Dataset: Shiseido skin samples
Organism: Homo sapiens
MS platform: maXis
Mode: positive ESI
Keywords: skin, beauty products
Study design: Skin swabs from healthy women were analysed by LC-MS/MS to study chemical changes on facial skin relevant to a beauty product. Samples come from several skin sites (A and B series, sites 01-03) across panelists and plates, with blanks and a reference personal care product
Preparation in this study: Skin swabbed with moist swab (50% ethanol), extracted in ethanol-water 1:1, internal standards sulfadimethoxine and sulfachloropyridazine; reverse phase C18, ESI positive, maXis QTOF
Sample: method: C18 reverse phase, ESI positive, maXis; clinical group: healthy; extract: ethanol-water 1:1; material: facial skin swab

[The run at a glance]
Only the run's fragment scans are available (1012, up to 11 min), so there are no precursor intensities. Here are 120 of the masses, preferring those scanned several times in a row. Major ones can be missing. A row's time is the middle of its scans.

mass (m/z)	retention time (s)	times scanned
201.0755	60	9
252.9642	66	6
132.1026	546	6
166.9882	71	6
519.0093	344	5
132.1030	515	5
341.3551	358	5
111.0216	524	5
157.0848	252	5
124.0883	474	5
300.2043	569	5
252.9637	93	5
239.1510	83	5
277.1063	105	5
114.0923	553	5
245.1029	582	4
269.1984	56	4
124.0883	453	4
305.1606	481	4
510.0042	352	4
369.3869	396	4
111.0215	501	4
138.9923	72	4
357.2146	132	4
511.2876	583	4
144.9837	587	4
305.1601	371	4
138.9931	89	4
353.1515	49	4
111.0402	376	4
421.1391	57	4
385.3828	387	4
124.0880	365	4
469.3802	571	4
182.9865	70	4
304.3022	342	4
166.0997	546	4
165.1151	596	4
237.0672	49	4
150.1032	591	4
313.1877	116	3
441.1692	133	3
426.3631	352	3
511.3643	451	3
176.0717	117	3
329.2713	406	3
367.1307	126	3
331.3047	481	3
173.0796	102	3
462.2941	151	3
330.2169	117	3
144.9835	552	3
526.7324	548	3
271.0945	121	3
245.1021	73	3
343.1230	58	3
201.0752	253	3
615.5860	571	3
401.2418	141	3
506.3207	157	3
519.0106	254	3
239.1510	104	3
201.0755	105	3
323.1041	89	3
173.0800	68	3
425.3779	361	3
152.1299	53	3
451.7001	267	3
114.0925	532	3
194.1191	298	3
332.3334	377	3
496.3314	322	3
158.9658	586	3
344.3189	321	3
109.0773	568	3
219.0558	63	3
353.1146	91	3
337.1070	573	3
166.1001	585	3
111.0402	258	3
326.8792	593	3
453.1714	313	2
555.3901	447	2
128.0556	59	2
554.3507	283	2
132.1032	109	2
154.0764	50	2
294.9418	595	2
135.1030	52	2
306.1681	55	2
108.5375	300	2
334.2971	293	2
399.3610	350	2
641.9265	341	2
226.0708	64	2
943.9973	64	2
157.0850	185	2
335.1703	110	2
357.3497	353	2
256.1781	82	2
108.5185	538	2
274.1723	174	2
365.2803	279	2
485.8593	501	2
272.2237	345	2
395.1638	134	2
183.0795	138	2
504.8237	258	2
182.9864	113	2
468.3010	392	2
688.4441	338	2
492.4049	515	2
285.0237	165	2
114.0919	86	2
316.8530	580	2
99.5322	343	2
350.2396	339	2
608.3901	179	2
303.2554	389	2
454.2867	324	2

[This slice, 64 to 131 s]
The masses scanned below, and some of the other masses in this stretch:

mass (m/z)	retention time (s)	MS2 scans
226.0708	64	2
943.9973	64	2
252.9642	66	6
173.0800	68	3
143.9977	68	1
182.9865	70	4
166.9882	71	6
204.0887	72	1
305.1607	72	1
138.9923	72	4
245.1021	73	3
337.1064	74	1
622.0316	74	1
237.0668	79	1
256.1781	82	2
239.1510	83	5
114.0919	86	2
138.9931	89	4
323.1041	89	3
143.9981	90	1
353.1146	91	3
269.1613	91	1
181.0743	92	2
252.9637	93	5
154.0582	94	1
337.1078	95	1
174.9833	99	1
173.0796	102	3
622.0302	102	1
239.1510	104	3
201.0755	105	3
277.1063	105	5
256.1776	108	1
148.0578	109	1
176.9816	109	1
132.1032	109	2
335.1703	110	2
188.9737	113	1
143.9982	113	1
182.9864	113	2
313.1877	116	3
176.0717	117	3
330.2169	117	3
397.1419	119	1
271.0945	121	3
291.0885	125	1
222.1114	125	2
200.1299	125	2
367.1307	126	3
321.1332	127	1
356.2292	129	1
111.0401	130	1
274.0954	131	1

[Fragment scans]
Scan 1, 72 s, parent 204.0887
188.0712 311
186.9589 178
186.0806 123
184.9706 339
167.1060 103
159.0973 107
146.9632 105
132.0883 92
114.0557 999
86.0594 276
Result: Low-mass fragments fit 114.0557 C5H8NO2+, 86.0594 C4H8NO+. No formula scored well. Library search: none.

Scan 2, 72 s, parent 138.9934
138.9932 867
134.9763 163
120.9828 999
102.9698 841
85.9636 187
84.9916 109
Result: Reads as calcium adduct ion (CaCH7O5+). This scan alone may not settle the call. Estimated probability 0.82.

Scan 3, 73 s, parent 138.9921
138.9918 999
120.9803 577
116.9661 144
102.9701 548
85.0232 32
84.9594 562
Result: Reads as calcium adduct ion (CaCH7O5+). Estimated probability 0.79.

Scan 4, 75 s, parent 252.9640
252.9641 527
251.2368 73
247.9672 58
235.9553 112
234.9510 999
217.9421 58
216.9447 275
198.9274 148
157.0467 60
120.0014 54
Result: Reads as inorganic or metal-containing ion. Estimated probability 0.80.

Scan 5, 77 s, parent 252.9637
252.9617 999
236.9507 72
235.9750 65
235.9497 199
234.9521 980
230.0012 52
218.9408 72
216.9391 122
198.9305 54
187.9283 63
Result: Reads as inorganic or metal-containing ion. Estimated probability 0.80.

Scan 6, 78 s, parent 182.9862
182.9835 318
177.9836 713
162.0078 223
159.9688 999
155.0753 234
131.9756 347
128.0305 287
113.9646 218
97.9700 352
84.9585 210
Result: Reads as inorganic or metal-containing ion. Estimated probability 0.80.

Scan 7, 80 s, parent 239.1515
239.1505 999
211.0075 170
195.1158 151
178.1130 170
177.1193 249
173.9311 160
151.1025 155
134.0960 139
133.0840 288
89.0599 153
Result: Ion formula probably C10H23O6+. This scan alone may not settle the call. Much of the strong signal is not assigned to this ion.

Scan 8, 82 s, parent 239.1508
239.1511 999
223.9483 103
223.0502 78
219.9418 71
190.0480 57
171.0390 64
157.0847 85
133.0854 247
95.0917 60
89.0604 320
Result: Composition C10H23O6+; not identified further. This scan alone may not settle the call.

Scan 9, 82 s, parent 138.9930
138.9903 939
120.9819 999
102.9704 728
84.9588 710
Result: Reads as calcium adduct ion (CaCH7O5+). Estimated probability 0.79.

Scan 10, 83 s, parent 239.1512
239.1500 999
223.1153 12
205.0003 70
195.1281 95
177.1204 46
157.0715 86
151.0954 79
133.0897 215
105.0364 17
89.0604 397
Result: Composition C10H23O6+; not identified further. This scan alone may not settle the call.

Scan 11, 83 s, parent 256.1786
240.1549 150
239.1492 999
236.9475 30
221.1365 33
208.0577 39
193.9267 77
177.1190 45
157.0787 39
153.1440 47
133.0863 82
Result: Likely pentaethylene glycol, OCCOCCOCCOCCOCCO (C10H22O6, [M+NH4]+). This scan alone may not settle the call. Estimated probability 0.75.
Peaks:
239.1492 C10H23O6+ loss of NH3
133.0863 C6H13O3+ (*CCOCCOCCO)
Chance of each structure for C10H22O6 [M+NH4]+:
75% pentaethylene glycol, OCCOCCOCCOCCOCCO
25% something else

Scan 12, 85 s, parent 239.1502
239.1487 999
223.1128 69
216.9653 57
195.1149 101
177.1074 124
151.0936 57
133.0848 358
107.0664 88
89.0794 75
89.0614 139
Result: Appears at about the same time as scan 11, and the two masses fit one molecule, C10H22O6, as [M+NH4]+ there and [M+H]+ here. So this ion is probably C10H23O6+.

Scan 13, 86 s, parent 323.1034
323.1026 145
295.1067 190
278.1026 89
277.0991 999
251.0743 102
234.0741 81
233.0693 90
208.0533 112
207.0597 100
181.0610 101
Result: Ion formula probably C18H15N2O4+. This scan alone may not settle the call. Estimated probability 0.71.
Peaks:
323.1026 C18H15N2O4+ precursor
295.1067 C17H15N2O3+ loss of CO
277.0991 C17H13N2O2+ loss of CH2O2
234.0741 C12H12NO4+ loss of C6H3N
233.0693 C15H9N2O+ loss of C3H6O3
181.0610 C8H9N2O3+
Chance of each structure for C18H14N2O4 [M+H]+:
12% CC(C(=O)O)N1C(=O)c2ccccc2N2C(=O)c3ccccc3C21 (in silico)
88% something else

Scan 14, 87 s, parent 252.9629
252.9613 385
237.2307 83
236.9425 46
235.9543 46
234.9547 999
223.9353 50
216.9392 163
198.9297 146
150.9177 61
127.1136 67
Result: Reads as inorganic or metal-containing ion. Estimated probability 0.80.

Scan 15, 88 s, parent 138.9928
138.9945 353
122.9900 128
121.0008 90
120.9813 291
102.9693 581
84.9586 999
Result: Reads as calcium adduct ion (CaCH7O5+). Estimated probability 0.79.

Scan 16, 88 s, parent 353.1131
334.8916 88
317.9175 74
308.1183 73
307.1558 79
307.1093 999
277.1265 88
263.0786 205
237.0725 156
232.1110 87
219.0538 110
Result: Ion formula probably C19H17N2O5+. This scan alone may not settle the call. Estimated probability 0.73.
Peaks:
307.1093 C18H15N2O3+ loss of CH2O2
232.1110 C17H14N+

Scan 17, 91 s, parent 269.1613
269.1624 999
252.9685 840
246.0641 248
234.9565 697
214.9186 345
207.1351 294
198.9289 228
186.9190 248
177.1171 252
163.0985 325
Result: Ion formula probably C11H25O7+. This scan alone may not settle the call. Much of the strong signal is not assigned to this ion.

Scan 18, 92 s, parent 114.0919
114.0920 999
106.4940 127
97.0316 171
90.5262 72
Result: Composition C6H12NO+; not identified further. This scan alone may not settle the call.

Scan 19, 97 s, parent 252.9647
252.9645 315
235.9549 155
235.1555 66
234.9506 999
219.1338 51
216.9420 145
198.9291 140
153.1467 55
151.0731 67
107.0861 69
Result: Reads as inorganic or metal-containing ion. Estimated probability 0.80.

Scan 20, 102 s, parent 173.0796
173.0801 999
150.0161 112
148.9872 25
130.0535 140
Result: Ion formula probably C6H14NaO4+. Another ion of the same compound would help confirm this.

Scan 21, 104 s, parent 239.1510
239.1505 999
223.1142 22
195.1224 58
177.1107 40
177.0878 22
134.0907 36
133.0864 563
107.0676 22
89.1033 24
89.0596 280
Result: Likely pentaethylene glycol, OCCOCCOCCOCCOCCO (C10H22O6, [M+H]+). This scan alone may not settle the call. Estimated probability 0.81.
Peaks:
239.1505 C10H23O6+ precursor
195.1224 C8H19O5+ loss of C2H4O
177.1107 C8H17O4+ (*CCOCCOCCOCCO)
133.0864 C6H13O3+ (*CCOCCOCCO)
89.0596 C4H9O2+ (*CCOCCO)
Chance of each structure for C10H22O6 [M+H]+:
81% pentaethylene glycol, OCCOCCOCCOCCOCCO
19% something else

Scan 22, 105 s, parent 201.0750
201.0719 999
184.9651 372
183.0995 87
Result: Reads as inorganic or metal-containing ion. This scan alone may not settle the call. Estimated probability 0.78.

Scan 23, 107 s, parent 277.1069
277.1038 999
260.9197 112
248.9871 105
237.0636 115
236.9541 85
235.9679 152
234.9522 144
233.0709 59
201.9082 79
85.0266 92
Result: Elutes with scan 21, and the two masses fit one molecule, C10H22O6, as [M+H]+ there and [M+K]+ here. The ion is then C10H22KO6+.

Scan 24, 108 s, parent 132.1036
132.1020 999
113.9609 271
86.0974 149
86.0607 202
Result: Ion formula probably C6H14NO2+. This scan alone may not settle the call. Estimated probability 0.86.
Peaks:
132.1020 C6H14NO2+ precursor
86.0974 C5H12N+ loss of CH2O2
86.0607 C4H8NO+ loss of C2H6O
Chance of each structure for C6H13NO2 [M+H]+:
22% Leucine, CC(C)CC(N)C(=O)O
4% Isoleucine, CCC(C)C(N)C(=O)O
74% something else

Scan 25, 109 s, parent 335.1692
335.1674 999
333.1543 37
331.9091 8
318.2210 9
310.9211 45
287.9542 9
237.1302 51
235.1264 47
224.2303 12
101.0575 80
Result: Composition C13H28NaO8+; not identified further. Another ion of the same compound would help confirm this.

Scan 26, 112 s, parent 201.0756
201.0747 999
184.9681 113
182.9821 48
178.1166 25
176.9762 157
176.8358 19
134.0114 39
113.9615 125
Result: Reads as inorganic or metal-containing ion. This scan alone may not settle the call. Estimated probability 0.77.

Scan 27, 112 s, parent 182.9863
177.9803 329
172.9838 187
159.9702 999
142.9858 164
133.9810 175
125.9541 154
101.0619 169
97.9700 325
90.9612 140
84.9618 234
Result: Reads as inorganic or metal-containing ion. This scan alone may not settle the call. Estimated probability 0.74.

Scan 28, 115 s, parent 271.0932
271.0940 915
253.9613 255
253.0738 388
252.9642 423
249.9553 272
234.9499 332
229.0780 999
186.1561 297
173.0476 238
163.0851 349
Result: Composition C11H15N2O6+; not identified further. This scan alone may not settle the call. Much of the strong signal is not assigned to this ion.

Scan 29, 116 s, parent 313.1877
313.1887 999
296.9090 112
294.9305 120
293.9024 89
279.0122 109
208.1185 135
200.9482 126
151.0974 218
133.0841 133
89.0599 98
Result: Ion formula probably C13H29O8+. This scan alone may not settle the call.

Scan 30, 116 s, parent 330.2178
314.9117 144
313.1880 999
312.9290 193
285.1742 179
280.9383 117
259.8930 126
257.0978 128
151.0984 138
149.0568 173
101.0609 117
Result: Formula candidates: C19H28N3O2+, score 0.64. If right, neutral C19H27N3O2, [M+H]+. If C19H28N3O2+: fragment formulas: 313.1880 C19H25N2O2+, 101.0609 C5H9O2+. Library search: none.

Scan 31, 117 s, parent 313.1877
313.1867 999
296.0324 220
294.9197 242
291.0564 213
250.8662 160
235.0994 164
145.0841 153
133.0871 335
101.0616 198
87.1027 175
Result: Ion formula probably C13H29O8+. This scan alone may not settle the call.

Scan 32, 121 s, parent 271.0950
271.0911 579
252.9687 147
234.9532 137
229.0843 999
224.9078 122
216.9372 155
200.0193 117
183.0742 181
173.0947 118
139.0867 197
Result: C11H15N2O6+; most likely C11H14N2O6 as [M+H]+. No structure assigned. This scan alone may not settle the call. Estimated probability 0.83.
Peaks:
271.0911 C11H15N2O6+ precursor
229.0843 C9H13N2O5+ loss of C2H2O
200.0193 C7H6NO6+ loss of C4H9N
139.0867 C7H11N2O+

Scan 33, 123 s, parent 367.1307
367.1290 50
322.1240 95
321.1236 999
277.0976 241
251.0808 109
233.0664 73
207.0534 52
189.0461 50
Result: Losses from the precursor: CH2O2 to 321.1236. Formula candidates: C20H19N2O5+, score 0.65; C17H23N2O5S+, score 0.26. If right, neutral C20H18N2O5, [M+H]+. If C20H19N2O5+: fragments: 321.1236 C19H17N2O3+, 277.0976 C17H13N2O2+, 251.0808 C15H11N2O2+. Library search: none.

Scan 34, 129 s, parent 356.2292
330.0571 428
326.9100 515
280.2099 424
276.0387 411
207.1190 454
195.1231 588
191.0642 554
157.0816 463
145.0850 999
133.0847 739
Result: Ion formula probably C15H34NO8+. Another ion of the same compound would help confirm this.

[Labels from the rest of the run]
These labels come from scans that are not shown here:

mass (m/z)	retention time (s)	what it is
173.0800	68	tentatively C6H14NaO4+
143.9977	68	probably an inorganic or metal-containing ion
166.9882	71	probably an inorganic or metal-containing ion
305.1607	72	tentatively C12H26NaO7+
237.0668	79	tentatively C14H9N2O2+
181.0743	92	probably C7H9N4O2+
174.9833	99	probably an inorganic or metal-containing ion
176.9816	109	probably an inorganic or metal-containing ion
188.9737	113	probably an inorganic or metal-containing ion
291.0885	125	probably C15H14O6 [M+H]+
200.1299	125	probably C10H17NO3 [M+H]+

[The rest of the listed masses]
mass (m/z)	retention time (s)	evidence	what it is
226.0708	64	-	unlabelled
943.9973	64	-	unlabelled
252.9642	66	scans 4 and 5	probably an inorganic or metal-containing ion
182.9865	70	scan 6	probably an inorganic or metal-containing ion
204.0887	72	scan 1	unlabelled
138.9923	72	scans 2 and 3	probably a calcium adduct ion
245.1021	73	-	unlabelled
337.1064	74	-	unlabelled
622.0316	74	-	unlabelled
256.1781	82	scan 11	likely pentaethylene glycol, C10H22O6 [M+NH4]+, usually a lab contaminant
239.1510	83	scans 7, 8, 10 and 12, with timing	probably [M+H]+ of the molecule that gives 256.1781 (likely pentaethylene glycol), usually a lab contaminant
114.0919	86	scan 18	probably C6H12NO+
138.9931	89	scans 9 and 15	probably a calcium adduct ion
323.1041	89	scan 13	tentatively C18H15N2O4+
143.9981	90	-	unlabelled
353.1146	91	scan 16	tentatively C19H17N2O5+
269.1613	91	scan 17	tentatively C11H25O7+ (the spectrum may be mixed)
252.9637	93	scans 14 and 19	probably an inorganic or metal-containing ion
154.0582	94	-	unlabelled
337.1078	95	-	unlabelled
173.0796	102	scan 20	tentatively C6H14NaO4+
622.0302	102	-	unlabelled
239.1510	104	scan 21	likely pentaethylene glycol, C10H22O6 [M+H]+, usually a lab contaminant
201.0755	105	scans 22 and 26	probably an inorganic or metal-containing ion
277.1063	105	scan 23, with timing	probably [M+K]+ of the molecule that gives 239.1510 (likely pentaethylene glycol), usually a lab contaminant
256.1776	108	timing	probably [M+NH4]+ of the molecule that gives 239.1510 (likely pentaethylene glycol), usually a lab contaminant
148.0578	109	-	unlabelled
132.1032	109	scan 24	tentatively C6H14NO2+
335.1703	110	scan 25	probably C13H28NaO8+
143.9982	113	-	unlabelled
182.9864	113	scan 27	probably an inorganic or metal-containing ion
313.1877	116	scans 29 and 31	tentatively C13H29O8+, in a PEG-type series, so probably a contaminant
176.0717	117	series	probably a PEG-type polymer or detergent, one of a series with steps of C2H4O
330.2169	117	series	probably a PEG-type polymer or detergent, one of a series with steps of C2H4O
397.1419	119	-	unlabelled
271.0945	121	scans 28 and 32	probably C11H14N2O6 [M+H]+
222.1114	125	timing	probably [M+Na]+ of the molecule that gives 200.1299 (C10H17NO3)
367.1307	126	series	probably a PEG-type polymer or detergent, one of a series with steps of C2H4O
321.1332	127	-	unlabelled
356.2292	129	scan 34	tentatively C15H34NO8+
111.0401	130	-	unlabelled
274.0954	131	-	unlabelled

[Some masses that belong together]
- At 82 s, 2 masses probably come from one molecule, likely pentaethylene glycol (C10H22O6), usually a lab contaminant: 256.1781 [M+NH4]+ and 239.1510 [M+H]+.
- At 104 s, 3 masses probably come from one molecule, likely pentaethylene glycol (C10H22O6), usually a lab contaminant: 239.1510 [M+H]+, 256.1776 [M+NH4]+ and 277.1063 [M+K]+.
- At 125 s, 2 masses probably come from one molecule, C10H17NO3: 200.1299 [M+H]+ and 222.1114 [M+Na]+.